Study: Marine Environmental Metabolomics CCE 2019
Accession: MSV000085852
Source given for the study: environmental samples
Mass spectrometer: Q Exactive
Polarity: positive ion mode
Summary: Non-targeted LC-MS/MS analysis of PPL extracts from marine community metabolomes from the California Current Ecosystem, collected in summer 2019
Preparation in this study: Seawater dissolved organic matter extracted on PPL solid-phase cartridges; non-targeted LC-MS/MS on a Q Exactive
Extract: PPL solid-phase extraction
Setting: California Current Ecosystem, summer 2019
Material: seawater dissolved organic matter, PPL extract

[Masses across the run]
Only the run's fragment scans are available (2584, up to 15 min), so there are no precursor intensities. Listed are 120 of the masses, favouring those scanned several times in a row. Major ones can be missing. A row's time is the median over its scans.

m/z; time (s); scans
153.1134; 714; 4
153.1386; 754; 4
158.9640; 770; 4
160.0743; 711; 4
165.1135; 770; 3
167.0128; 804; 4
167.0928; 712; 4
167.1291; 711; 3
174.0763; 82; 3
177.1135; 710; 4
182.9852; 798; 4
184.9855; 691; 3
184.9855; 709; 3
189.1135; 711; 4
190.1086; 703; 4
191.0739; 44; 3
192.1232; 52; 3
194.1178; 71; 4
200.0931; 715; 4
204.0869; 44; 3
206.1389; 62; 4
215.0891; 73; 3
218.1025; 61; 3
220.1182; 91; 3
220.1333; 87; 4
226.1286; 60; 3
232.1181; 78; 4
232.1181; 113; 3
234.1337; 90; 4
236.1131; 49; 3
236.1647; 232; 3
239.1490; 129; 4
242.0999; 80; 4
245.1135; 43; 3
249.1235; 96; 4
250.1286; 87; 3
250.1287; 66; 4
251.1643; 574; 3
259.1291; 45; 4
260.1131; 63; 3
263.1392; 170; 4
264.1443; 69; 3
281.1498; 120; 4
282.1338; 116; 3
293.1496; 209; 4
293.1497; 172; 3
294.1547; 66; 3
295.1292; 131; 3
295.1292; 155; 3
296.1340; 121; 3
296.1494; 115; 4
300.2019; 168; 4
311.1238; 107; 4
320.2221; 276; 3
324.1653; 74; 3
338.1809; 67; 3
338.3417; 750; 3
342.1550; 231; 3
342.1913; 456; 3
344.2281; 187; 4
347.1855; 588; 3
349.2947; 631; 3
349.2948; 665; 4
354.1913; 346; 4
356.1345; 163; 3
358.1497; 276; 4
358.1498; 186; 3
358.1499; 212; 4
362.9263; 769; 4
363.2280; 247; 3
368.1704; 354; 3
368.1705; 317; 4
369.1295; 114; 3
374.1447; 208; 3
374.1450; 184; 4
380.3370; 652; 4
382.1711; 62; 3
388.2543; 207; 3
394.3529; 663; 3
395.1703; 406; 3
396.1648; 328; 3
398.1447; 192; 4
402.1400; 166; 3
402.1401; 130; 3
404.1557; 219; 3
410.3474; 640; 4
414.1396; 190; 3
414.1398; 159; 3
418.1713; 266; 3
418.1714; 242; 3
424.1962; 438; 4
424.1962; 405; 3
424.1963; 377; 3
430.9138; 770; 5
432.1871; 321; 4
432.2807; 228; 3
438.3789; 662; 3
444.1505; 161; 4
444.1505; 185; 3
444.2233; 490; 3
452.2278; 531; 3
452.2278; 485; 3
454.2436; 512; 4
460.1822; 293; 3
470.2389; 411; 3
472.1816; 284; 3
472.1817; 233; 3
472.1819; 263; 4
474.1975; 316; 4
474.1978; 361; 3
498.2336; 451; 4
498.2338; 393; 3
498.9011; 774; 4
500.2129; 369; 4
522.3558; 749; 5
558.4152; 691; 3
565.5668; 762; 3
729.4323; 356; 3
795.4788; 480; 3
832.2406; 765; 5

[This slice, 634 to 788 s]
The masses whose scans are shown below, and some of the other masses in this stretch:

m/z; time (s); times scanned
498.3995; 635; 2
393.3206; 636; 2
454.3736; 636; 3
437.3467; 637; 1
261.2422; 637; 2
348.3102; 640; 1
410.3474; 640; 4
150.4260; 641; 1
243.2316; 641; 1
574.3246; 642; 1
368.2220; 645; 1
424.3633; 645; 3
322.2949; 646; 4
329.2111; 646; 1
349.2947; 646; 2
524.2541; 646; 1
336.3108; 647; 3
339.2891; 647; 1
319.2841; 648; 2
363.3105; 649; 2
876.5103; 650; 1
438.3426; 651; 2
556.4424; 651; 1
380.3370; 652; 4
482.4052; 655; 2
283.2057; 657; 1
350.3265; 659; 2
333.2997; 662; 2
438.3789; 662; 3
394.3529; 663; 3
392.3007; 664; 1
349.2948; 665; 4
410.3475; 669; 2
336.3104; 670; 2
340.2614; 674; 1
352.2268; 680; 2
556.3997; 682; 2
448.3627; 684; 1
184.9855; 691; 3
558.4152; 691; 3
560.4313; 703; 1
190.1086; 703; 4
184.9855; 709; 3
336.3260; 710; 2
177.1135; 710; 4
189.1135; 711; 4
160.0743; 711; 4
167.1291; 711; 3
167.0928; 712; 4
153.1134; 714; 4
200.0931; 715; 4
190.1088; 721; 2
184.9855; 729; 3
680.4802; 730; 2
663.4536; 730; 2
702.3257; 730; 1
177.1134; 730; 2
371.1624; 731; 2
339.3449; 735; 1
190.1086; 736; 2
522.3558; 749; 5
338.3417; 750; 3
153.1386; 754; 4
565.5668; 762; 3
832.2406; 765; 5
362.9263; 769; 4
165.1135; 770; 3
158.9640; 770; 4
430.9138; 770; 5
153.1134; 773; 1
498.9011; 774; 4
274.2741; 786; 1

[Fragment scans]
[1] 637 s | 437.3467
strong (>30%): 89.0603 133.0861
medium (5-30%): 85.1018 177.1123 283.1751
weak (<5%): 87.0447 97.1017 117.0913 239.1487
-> Tentatively CCCCCCCCCCCOCCOCCOCCOCCOCCOCCO or a related isomer (C23H48O7, [M+H]+). Estimated probability 0.58. Likely class: Organooxygen compounds.
Peak formulas, by exact mass:
- 85.1018: C6H13+
- 89.0603: C4H9O2+
- 133.0861: C6H13O3+
- 177.1123: C8H17O4+
- 283.1751: C12H27O7+

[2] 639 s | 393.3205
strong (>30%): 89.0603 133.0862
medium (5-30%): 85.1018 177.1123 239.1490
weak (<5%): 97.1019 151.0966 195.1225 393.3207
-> Tentatively 2-[2-[2-[2-(2-undecoxyethoxy)ethoxy]ethoxy]ethoxy]ethanol, CCCCCCCCCCCOCCOCCOCCOCCOCCO or a related isomer (C21H44O6, [M+H]+). Estimated probability 0.52. Likely class: Organooxygen compounds.
Peak formulas, by exact mass:
- 85.1018: C6H13+
- 239.1490: C10H23O6+
- 393.3207: precursor

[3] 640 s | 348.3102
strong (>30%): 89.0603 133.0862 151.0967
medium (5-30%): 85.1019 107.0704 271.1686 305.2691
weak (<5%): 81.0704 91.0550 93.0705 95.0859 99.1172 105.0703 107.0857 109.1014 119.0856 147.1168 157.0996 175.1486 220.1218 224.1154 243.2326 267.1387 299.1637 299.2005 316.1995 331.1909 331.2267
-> Ion formula probably C19H42NO4+. Estimated probability 0.62.
Possible structures for C19H41NO4 [M+H]+ (probability):
- 2-[2-[2-(2-undecoxyethoxy)ethoxy]ethoxy]ethanamine, CCCCCCCCCCCOCCOCCOCCOCCN 0.14
- not listed 0.86
Peak formulas, by exact mass:
- 85.1019: C6H13+
- 93.0705: C7H9+
- 95.0859: C7H11+
- 107.0704: C4H11O3+
- 107.0857: C8H11+
- 151.0967: C6H15O4+
- 305.2691: C17H37O4+ (loss of C2H5N)

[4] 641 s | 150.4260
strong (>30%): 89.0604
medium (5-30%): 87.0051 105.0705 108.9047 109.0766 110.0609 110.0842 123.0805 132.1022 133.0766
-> Unassigned.

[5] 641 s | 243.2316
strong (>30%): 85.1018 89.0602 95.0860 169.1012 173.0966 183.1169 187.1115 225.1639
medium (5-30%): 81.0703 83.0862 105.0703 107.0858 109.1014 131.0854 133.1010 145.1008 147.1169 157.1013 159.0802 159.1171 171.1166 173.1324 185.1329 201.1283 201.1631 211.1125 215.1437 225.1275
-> Ion C15H31O2+, likely [M+H]+ of C15H30O2; structure open.

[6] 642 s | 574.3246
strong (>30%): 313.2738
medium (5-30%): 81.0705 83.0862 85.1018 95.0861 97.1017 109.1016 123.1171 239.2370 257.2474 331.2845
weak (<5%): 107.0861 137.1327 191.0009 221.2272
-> A weak lead: SQMG 16:0, C25H48O11S, [M+NH4]+. Estimated probability 0.59.
Peak formulas, by exact mass:
- 81.0705: C6H9+
- 83.0862: C6H11+
- 85.1018: C6H13+
- 95.0861: C7H11+
- 97.1017: C7H13+
- 109.1016: C8H13+
- 123.1171: C9H15+
- 137.1327: C10H17+
- 239.2370: C16H31O+
- 257.2474: C16H33O2+
- 313.2738: C19H37O3+
- 331.2845: C19H39O4+

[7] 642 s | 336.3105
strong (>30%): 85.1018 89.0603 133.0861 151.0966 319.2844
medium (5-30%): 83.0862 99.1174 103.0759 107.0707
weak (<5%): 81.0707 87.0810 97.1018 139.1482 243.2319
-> [M+NH4]+ of C18H38O4; probably Triethylene Glycol Monododecyl Ether, CCCCCCCCCCCCOCCOCCOCCO or a near isomer. Estimated probability 0.72. Likely class: Organooxygen compounds.
Peak formulas, by exact mass:
- 83.0862: C6H11+
- 85.1018: C6H13+
- 97.1018: C7H13+
- 99.1174: C7H15+
- 103.0759: C5H11O2+
- 107.0707: C4H11O3+
- 151.0966: C6H15O4+
- 243.2319: C15H31O2+
- 319.2844: C18H39O4+ (loss of NH3)

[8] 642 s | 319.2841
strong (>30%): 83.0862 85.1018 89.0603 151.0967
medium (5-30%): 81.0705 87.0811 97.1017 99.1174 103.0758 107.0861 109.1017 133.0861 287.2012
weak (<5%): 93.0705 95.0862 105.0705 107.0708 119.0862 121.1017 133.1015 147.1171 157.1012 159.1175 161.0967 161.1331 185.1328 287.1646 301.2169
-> Appears at about the same time as scan 7, and together they fit one molecule, C18H38O4, as [M+NH4]+ there and [M+H]+ here. [M+H]+ of C18H38O4; probably Triethylene Glycol Monododecyl Ether, CCCCCCCCCCCCOCCOCCOCCO or a near isomer. Estimated probability 0.76. Likely class: Organooxygen compounds.
Peak formulas, by exact mass:
- 81.0705: C6H9+
- 83.0862: C6H11+
- 85.1018: C6H13+
- 87.0811: C5H11O+
- 95.0862: C7H11+
- 97.1017: C7H13+
- 99.1174: C7H15+
- 103.0758: C5H11O2+
- 107.0708: C4H11O3+
- 107.0861: C8H11+
- 109.1017: C8H13+
- 119.0862: C9H11+
- 133.1015: C10H13+
- 151.0967: C6H15O4+
- 161.1331: C12H17+

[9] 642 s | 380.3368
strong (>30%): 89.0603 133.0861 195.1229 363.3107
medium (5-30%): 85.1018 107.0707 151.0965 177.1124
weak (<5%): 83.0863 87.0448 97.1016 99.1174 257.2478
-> [M+NH4]+ of C20H42O5; probably 3,6,9,12-Tetraoxatetracosan-1-ol, CCCCCCCCCCCCOCCOCCOCCOCCO or a near isomer. Estimated probability 0.83. Likely class: Organooxygen compounds.
Peak formulas, by exact mass:
- 85.1018: C6H13+
- 107.0707: C4H11O3+
- 151.0965: C6H15O4+
- 195.1229: C8H19O5+
- 363.3107: C20H43O5+ (loss of NH3)

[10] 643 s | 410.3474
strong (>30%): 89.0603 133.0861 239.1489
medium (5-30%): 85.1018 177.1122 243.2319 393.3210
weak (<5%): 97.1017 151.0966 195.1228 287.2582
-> Appears at about the same time as scan 2, and the two masses fit one molecule, C21H44O6, as [M+H]+ there and [M+NH4]+ here. Tentatively 2-[2-[2-[2-(2-undecoxyethoxy)ethoxy]ethoxy]ethoxy]ethanol, CCCCCCCCCCCOCCOCCOCCOCCOCCO or a related isomer (C21H44O6, [M+NH4]+). Estimated probability 0.66. Likely class: Organooxygen compounds.
Peak formulas, by exact mass:
- 85.1018: C6H13+
- 151.0966: C6H15O4+
- 239.1489: C10H23O6+
- 393.3210: C21H45O6+ (loss of NH3)

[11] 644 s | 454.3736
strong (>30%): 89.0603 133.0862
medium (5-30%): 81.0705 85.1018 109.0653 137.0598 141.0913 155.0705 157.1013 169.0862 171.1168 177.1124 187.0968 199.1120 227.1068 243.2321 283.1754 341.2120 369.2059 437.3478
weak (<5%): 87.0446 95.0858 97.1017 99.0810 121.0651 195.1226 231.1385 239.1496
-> Elutes with scan 1, and together they fit one molecule, C23H48O7, as [M+H]+ there and [M+NH4]+ here. Tentatively CCCCCCCCCCCOCCOCCOCCOCCOCCOCCO or a related isomer (C23H48O7, [M+NH4]+). Estimated probability 0.60. Likely class: Organooxygen compounds.
Peak formulas, by exact mass:
- 81.0705: C6H9+
- 85.1018: C6H13+
- 87.0446: C4H7O2+
- 89.0603: C4H9O2+
- 99.0810: C6H11O+
- 109.0653: C7H9O+
- 121.0651: C8H9O+
- 133.0862: C6H13O3+
- 137.0598: C8H9O2+
- 141.0913: C8H13O2+
- 155.0705: C8H11O3+
- 157.1013: C12H13+
- 169.0862: C9H13O3+
- 171.1168: C13H15+
- 177.1124: C8H17O4+
- 187.0968: C9H15O4+
- 243.2321: C15H31O2+
- 283.1754: C12H27O7+
- 437.3478: C23H49O7+ (loss of NH3)

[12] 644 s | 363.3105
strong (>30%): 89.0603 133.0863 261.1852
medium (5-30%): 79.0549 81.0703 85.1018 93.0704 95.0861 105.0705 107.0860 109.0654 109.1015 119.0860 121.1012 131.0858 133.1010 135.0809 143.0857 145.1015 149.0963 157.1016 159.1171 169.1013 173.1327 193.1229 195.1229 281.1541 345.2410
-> Appears at about the same time as scan 9, and together they fit one molecule, C20H42O5, as [M+NH4]+ there and [M+H]+ here. Tentatively 3,6,9,12-Tetraoxatetracosan-1-ol, CCCCCCCCCCCCOCCOCCOCCOCCO or a related isomer (C20H42O5, [M+H]+). Estimated probability 0.68. Likely class: Organooxygen compounds.
Possible structures for C20H42O5 [M+H]+ (probability):
- 3,6,9,12-Tetraoxatetracosan-1-ol, CCCCCCCCCCCCOCCOCCOCCOCCO 0.27
- not listed 0.73
Peak formulas, by exact mass:
- 79.0549: C6H7+
- 81.0703: C6H9+
- 85.1018: C6H13+
- 93.0704: C7H9+
- 95.0861: C7H11+
- 105.0705: C8H9+
- 107.0860: C8H11+
- 109.0654: C7H9O+
- 109.1015: C8H13+
- 119.0860: C9H11+
- 121.1012: C9H13+
- 131.0858: C10H11+
- 133.1010: C10H13+
- 135.0809: C9H11O+
- 145.1015: C11H13+
- 149.0963: C10H13O+
- 159.1171: C12H15+
- 173.1327: C13H17+
- 195.1229: C8H19O5+

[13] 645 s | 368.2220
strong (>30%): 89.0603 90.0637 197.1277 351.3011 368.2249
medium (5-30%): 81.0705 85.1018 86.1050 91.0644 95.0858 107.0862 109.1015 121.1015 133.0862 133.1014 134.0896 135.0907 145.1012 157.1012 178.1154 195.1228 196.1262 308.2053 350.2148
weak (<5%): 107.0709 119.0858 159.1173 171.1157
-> Ion formula C23H30NO3+; adduct and structure open. This scan alone may not settle the call.

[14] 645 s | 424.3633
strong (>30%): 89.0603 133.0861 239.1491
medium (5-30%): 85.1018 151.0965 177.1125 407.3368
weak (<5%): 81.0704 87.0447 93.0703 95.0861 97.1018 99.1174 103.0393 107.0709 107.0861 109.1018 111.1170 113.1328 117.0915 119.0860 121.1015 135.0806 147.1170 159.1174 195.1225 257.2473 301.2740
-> [M+NH4]+ of C22H46O6; probably Laureth-5, CCCCCCCCCCCCOCCOCCOCCOCCOCCO or a near isomer. Estimated probability 0.80.
Peak formulas, by exact mass:
- 81.0704: C6H9+
- 85.1018: C6H13+
- 95.0861: C7H11+
- 99.1174: C7H15+
- 109.1018: C8H13+
- 119.0860: C9H11+
- 151.0965: C6H15O4+
- 239.1491: C10H23O6+
- 407.3368: C22H47O6+ (loss of NH3)

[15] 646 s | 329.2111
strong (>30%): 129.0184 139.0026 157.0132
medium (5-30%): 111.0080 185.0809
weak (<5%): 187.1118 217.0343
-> Ion formula C21H29O3+; adduct and structure open. This scan alone may not settle the call. Much of the strong signal is not assigned to this ion.

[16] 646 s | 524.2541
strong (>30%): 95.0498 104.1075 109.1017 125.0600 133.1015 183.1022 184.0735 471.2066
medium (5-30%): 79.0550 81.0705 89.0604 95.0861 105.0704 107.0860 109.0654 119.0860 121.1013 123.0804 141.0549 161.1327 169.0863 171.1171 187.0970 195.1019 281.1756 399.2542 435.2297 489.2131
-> Ranked ion formulas (unconfirmed): C32H34N3O4+, score 0.21. Fragments with one fitting formula: 171.1171 C13H15+, 161.1327 C12H17+, 141.0549 C7H9O3+, 133.1015 C10H13+, 125.0600 C7H9O2+, 121.1013 C9H13+, 119.0860 C9H11+, 109.1017 C8H13+, 109.0654 C7H9O+, 107.0860 C8H11+, 105.0704 C8H9+, 104.1075 C5H14NO+, 95.0861 C7H11+, 95.0498 C6H7O+, 89.0604 C4H9O2+, 81.0705 C6H9+, 79.0550 C6H7+. Commonly read as 104.1075 (choline), 89.0604 (polyethylene glycol unit), though other structures fit.

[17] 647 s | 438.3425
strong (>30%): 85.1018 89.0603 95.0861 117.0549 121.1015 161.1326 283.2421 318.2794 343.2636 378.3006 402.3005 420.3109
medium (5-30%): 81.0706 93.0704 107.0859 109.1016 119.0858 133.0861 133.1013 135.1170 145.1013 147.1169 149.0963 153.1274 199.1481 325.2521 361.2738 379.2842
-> Ion formula probably C22H48NO7+. This scan alone may not settle the call. Estimated probability 0.89.
Peak formulas, by exact mass:
- 81.0706: C6H9+
- 85.1018: C6H13+
- 89.0603: C4H9O2+
- 93.0704: C7H9+
- 95.0861: C7H11+
- 107.0859: C8H11+
- 109.1016: C8H13+
- 117.0549: C5H9O3+
- 119.0858: C9H11+
- 121.1015: C9H13+
- 133.0861: C6H13O3+
- 133.1013: C10H13+
- 135.1170: C10H15+
- 145.1013: C11H13+
- 147.1169: C11H15+
- 149.0963: C10H13O+
- 153.1274: C10H17O+
- 161.1326: C12H17+
- 199.1481: C15H19+
- 318.2794: C21H36NO+

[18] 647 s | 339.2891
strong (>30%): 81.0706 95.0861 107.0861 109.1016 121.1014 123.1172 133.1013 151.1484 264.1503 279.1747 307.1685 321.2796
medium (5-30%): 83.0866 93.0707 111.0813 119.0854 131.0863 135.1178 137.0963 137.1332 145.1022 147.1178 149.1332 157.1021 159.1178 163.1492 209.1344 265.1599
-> Ion formula C21H39O3+; adduct and structure open. Estimated probability 0.99.
Peak formulas, by exact mass:
- 81.0706: C6H9+
- 83.0866: C6H11+
- 93.0707: C7H9+
- 95.0861: C7H11+
- 107.0861: C8H11+
- 109.1016: C8H13+
- 111.0813: C7H11O+
- 119.0854: C9H11+
- 121.1014: C9H13+
- 123.1172: C9H15+
- 131.0863: C10H11+
- 133.1013: C10H13+
- 135.1178: C10H15+
- 137.0963: C9H13O+
- 137.1332: C10H17+
- 145.1022: C11H13+
- 147.1178: C11H15+
- 149.1332: C11H17+
- 151.1484: C11H19+
- 157.1021: C12H13+
- 159.1178: C12H15+
- 163.1492: C12H19+
- 321.2796: C21H37O2+ (loss of H2O)

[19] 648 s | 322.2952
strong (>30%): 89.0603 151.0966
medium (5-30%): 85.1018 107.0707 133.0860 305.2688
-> Tentatively 2-[2-(2-undecoxyethoxy)ethoxy]ethanol, CCCCCCCCCCCOCCOCCOCCO or a related isomer (C17H36O4, [M+NH4]+). Estimated probability 0.69.
Peak formulas, by exact mass:
- 85.1018: C6H13+
- 107.0707: C4H11O3+
- 151.0966: C6H15O4+
- 305.2688: C17H37O4+ (loss of NH3)

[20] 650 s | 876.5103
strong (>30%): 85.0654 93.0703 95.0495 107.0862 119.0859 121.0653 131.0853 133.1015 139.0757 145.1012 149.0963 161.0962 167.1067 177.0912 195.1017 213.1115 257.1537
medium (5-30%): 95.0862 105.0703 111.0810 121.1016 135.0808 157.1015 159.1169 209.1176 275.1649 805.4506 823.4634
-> Tentatively CC1=CC(C)CC2(C)CCC(O2)C23CCC(C)(CC(O2)C2OC(C)(CC2=O)C2OC4(CCCC(O4)C(C)C(=O)OC4CC(C5(O)OCCC(C)C5O)OC4C=C1)CCC2O)O3 or a related isomer (C47H70O14, [M+NH4]+). Estimated probability 0.51.
Peak formulas, by exact mass:
- 85.0654: C5H9O+
- 93.0703: C7H9+
- 95.0495: C6H7O+
- 95.0862: C7H11+
- 105.0703: C8H9+
- 107.0862: C8H11+
- 111.0810: C7H11O+
- 119.0859: C9H11+
- 121.0653: C8H9O+
- 121.1016: C9H13+
- 131.0853: C10H11+
- 133.1015: C10H13+
- 135.0808: C9H11O+
- 139.0757: C8H11O2+
- 145.1012: C11H13+
- 149.0963: C10H13O+
- 157.1015: C12H13+
- 159.1169: C12H15+
- 161.0962: C11H13O+
- 167.1067: C10H15O2+
- 177.0912: C11H13O2+
- 195.1017: C11H15O3+
- 209.1176: C12H17O3+
- 257.1537: C17H21O2+
- 275.1649: C17H23O3+
- 823.4634: C47H67O12+ (loss of 2 H2O + NH3)

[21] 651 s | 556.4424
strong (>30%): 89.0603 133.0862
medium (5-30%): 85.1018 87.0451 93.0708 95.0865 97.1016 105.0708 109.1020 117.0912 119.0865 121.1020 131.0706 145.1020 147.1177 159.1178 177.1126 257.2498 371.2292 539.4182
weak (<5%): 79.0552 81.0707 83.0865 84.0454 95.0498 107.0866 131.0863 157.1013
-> Tentatively Octaethylene glycol monododecyl ether, CCCCCCCCCCCCOCCOCCOCCOCCOCCOCCOCCOCCO or a related isomer (C28H58O9, [M+NH4]+). Estimated probability 0.52. Likely class: Organooxygen compounds.
Possible structures for C28H58O9 [M+NH4]+ (probability):
- Octaethylene glycol monododecyl ether, CCCCCCCCCCCCOCCOCCOCCOCCOCCOCCOCCOCCO 0.34
- not listed 0.66
Peak formulas, by exact mass:
- 81.0707: C6H9+
- 85.1018: C6H13+
- 87.0451: C4H7O2+
- 89.0603: C4H9O2+
- 93.0708: C7H9+
- 95.0865: C7H11+
- 97.1016: C7H13+
- 105.0708: C8H9+
- 107.0866: C8H11+
- 109.1020: C8H13+
- 117.0912: C6H13O2+
- 119.0865: C9H11+
- 121.1020: C9H13+
- 131.0706: C6H11O3+
- 133.0862: C6H13O3+
- 145.1020: C11H13+
- 147.1177: C11H15+
- 159.1178: C12H15+
- 177.1126: C8H17O4+
- 371.2292: C16H35O9+
- 539.4182: C28H59O9+ (loss of NH3)

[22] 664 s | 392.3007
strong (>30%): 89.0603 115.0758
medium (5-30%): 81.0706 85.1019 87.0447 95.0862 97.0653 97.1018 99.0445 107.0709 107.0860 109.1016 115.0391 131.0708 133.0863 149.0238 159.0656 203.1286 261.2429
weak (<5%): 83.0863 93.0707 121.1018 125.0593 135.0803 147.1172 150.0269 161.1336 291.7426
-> Ion formula probably C20H42NO6+. Estimated probability 0.57.
Peak formulas, by exact mass:
- 81.0706: C6H9+
- 83.0863: C6H11+
- 85.1019: C6H13+
- 87.0447: C4H7O2+
- 89.0603: C4H9O2+
- 95.0862: C7H11+
- 97.0653: C6H9O+
- 97.1018: C7H13+
- 99.0445: C5H7O2+
- 107.0709: C4H11O3+
- 107.0860: C8H11+
- 109.1016: C8H13+
- 115.0391: C5H7O3+
- 115.0758: C6H11O2+
- 121.1018: C9H13+
- 131.0708: C6H11O3+
- 133.0863: C6H13O3+
- 159.0656: C7H11O4+
- 203.1286: C10H19O4+
- 261.2429: C15H33O3+

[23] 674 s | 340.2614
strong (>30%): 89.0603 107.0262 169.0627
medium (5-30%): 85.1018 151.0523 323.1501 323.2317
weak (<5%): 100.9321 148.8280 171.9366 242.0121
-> Fragments with one fitting formula: 89.0603 C4H9O2+, 85.1018 C6H13+. Commonly read as 89.0603 (polyethylene glycol unit), though other structures fit.

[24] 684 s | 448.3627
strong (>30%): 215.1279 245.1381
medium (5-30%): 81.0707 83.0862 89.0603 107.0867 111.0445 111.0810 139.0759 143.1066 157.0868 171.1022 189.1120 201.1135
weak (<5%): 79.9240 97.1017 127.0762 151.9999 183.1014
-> Ion formula probably C24H50NO6+. Estimated probability 0.61.
Peak formulas, by exact mass:
- 81.0707: C6H9+
- 83.0862: C6H11+
- 97.1017: C7H13+
- 107.0867: C8H11+
- 111.0445: C6H7O2+
- 111.0810: C7H11O+
- 127.0762: C7H11O2+
- 139.0759: C8H11O2+
- 143.1066: C8H15O2+
- 157.0868: C8H13O3+
- 171.1022: C9H15O3+
- 183.1014: C10H15O3+
- 189.1120: C9H17O4+
- 201.1135: C10H17O4+
- 215.1279: C11H19O4+

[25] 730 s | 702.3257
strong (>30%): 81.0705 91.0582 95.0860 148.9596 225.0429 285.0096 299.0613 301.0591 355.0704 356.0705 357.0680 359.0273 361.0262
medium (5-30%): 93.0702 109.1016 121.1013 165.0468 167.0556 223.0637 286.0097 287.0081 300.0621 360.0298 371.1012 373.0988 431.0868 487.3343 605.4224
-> Fragments with one fitting formula: 121.1013 C9H13+, 109.1016 C8H13+, 95.0860 C7H11+, 93.0702 C7H9+, 81.0705 C6H9+.

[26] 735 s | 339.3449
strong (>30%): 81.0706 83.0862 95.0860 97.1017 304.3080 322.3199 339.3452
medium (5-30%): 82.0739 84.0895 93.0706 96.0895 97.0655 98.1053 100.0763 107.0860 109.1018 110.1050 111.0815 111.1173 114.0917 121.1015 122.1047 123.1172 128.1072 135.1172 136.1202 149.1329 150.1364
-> A weak lead: FA 22:1 amide, C22H43NO, [M+H]+. The selected precursor is its M+1 isotope peak. Estimated probability 0.91.

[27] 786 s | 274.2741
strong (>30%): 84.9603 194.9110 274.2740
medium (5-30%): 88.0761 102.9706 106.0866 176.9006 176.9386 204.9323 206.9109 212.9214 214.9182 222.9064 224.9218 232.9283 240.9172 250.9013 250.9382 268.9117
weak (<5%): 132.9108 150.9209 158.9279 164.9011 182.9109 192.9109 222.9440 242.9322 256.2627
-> Ion C16H36NO2+, likely [M+NH4]+ of C16H32O2; structure open. Much of the strong signal is not assigned to this ion.

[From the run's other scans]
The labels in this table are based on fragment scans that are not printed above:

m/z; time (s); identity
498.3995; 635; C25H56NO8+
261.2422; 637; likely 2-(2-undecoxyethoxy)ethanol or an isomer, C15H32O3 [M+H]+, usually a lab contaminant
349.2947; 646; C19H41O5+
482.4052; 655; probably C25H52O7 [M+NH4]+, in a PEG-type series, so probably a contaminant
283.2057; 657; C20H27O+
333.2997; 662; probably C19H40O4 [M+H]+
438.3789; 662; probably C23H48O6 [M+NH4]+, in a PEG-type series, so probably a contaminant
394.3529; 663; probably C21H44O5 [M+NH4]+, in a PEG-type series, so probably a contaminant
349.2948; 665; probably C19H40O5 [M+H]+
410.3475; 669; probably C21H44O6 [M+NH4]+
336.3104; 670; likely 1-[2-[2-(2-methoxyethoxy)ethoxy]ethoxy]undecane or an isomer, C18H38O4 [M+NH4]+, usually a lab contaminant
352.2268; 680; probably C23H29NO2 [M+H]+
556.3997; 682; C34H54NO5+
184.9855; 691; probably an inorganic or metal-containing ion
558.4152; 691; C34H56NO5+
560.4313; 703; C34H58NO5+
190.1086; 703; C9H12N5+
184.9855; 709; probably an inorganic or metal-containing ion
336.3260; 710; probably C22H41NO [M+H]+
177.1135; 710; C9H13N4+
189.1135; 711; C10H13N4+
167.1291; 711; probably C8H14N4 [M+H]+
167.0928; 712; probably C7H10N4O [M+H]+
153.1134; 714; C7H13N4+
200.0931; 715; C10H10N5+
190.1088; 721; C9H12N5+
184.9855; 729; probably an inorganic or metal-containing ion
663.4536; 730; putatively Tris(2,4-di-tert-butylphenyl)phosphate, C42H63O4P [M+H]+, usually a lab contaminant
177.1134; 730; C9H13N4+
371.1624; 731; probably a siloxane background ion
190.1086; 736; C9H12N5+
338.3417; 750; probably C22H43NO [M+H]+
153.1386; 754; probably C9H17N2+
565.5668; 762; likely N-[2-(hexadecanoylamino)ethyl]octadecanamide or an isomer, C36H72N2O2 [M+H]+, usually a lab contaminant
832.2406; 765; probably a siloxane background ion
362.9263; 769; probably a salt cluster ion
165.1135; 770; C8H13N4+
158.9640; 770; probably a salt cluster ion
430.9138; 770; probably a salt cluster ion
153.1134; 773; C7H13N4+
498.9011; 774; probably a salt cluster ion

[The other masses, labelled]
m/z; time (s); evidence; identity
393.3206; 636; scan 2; tentatively 2-[2-[2-[2-(2-undecoxyethoxy)ethoxy]ethoxy]ethoxy]ethanol or an isomer, C21H44O6 [M+H]+, usually a lab contaminant
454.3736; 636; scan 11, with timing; probably [M+NH4]+ of the molecule that gives 437.3467 (tentatively CCCCCCCCCCCOCCOCCOCCOCCOCCOCCO or an isomer), usually a lab contaminant
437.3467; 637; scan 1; tentatively CCCCCCCCCCCOCCOCCOCCOCCOCCOCCO or an isomer, C23H48O7 [M+H]+, usually a lab contaminant
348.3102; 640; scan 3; tentatively C19H42NO4+
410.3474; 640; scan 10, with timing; probably [M+NH4]+ of the molecule that gives 393.3206 (C21H44O6), usually a lab contaminant
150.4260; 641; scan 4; unknown
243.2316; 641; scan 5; probably C15H30O2 [M+H]+
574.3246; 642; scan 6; tentatively SQMG 16:0, C25H48O11S [M+NH4]+
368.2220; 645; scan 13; probably C23H30NO3+
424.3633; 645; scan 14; likely Laureth-5 or an isomer, C22H46O6 [M+NH4]+, usually a lab contaminant
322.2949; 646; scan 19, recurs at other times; tentatively 2-[2-(2-undecoxyethoxy)ethoxy]ethanol or an isomer, C17H36O4 [M+NH4]+, usually a lab contaminant (perhaps background, or a peak's tail)
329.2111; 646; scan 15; probably C21H29O3+ (the spectrum may be mixed)
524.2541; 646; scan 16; unknown
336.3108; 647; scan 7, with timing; probably [M+NH4]+ of the molecule that gives 319.2841 (likely Triethylene Glycol Monododecyl Ether or an isomer), usually a lab contaminant
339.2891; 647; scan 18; C21H39O3+
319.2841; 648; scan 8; likely Triethylene Glycol Monododecyl Ether or an isomer, C18H38O4 [M+H]+, usually a lab contaminant
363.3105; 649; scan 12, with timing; probably [M+H]+ of the molecule that gives 380.3370 (likely 3,6,9,12-Tetraoxatetracosan-1-ol or an isomer), usually a lab contaminant
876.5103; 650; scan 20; tentatively CC1=CC(C)CC2(C)CCC(O2)C23CCC(C)(CC(O2)C2OC(C)(CC2=O)C2OC4(CCCC(O4)C(C)C(=O)OC4CC(C5(O)OCCC(C)C5O)OC4C=C1)CCC2O)O3 or an isomer, C47H70O14 [M+NH4]+
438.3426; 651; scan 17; tentatively C22H48NO7+
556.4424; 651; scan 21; tentatively Octaethylene glycol monododecyl ether or an isomer, C28H58O9 [M+NH4]+, usually a lab contaminant
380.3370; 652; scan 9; likely 3,6,9,12-Tetraoxatetracosan-1-ol or an isomer, C20H42O5 [M+NH4]+, usually a lab contaminant
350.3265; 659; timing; probably [M+NH4]+ of the molecule that gives 333.2997 (C19H40O4)
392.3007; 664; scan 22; tentatively C20H42NO6+
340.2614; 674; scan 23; unknown
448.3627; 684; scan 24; tentatively C24H50NO6+
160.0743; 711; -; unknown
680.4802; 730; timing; probably [M+NH4]+ of the molecule that gives 663.4536 (putatively Tris(2,4-di-tert-butylphenyl)phosphate), usually a lab contaminant
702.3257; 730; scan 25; unknown
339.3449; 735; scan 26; perhaps an isotope peak of C22H44NO+
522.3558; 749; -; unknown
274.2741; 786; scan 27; probably C16H32O2 [M+NH4]+ (the spectrum may be mixed)

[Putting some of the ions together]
- At 636 s, 2 masses probably come from one molecule, tentatively 2-[2-[2-[2-(2-undecoxyethoxy)ethoxy]ethoxy]ethoxy]ethanol or an isomer (C21H44O6), usually a lab contaminant: 393.3206 [M+H]+ and 410.3474 [M+NH4]+.
- At 637 s, 2 masses probably come from one molecule, tentatively CCCCCCCCCCCOCCOCCOCCOCCOCCOCCO or an isomer (C23H48O7), usually a lab contaminant: 437.3467 [M+H]+ and 454.3736 [M+NH4]+.
- At 648 s, 2 masses probably come from one molecule, likely Triethylene Glycol Monododecyl Ether or an isomer (C18H38O4), usually a lab contaminant: 319.2841 [M+H]+ and 336.3108 [M+NH4]+.
- At 652 s, 2 masses probably come from one molecule, likely 3,6,9,12-Tetraoxatetracosan-1-ol or an isomer (C20H42O5), usually a lab contaminant: 380.3370 [M+NH4]+ and 363.3105 [M+H]+.
- At 662 s, 2 masses probably come from one molecule, C19H40O4: 333.2997 [M+H]+ and 350.3265 [M+NH4]+.
- At 730 s, 2 masses probably come from one molecule, putatively Tris(2,4-di-tert-butylphenyl)phosphate (C42H63O4P), usually a lab contaminant: 663.4536 [M+H]+ and 680.4802 [M+NH4]+.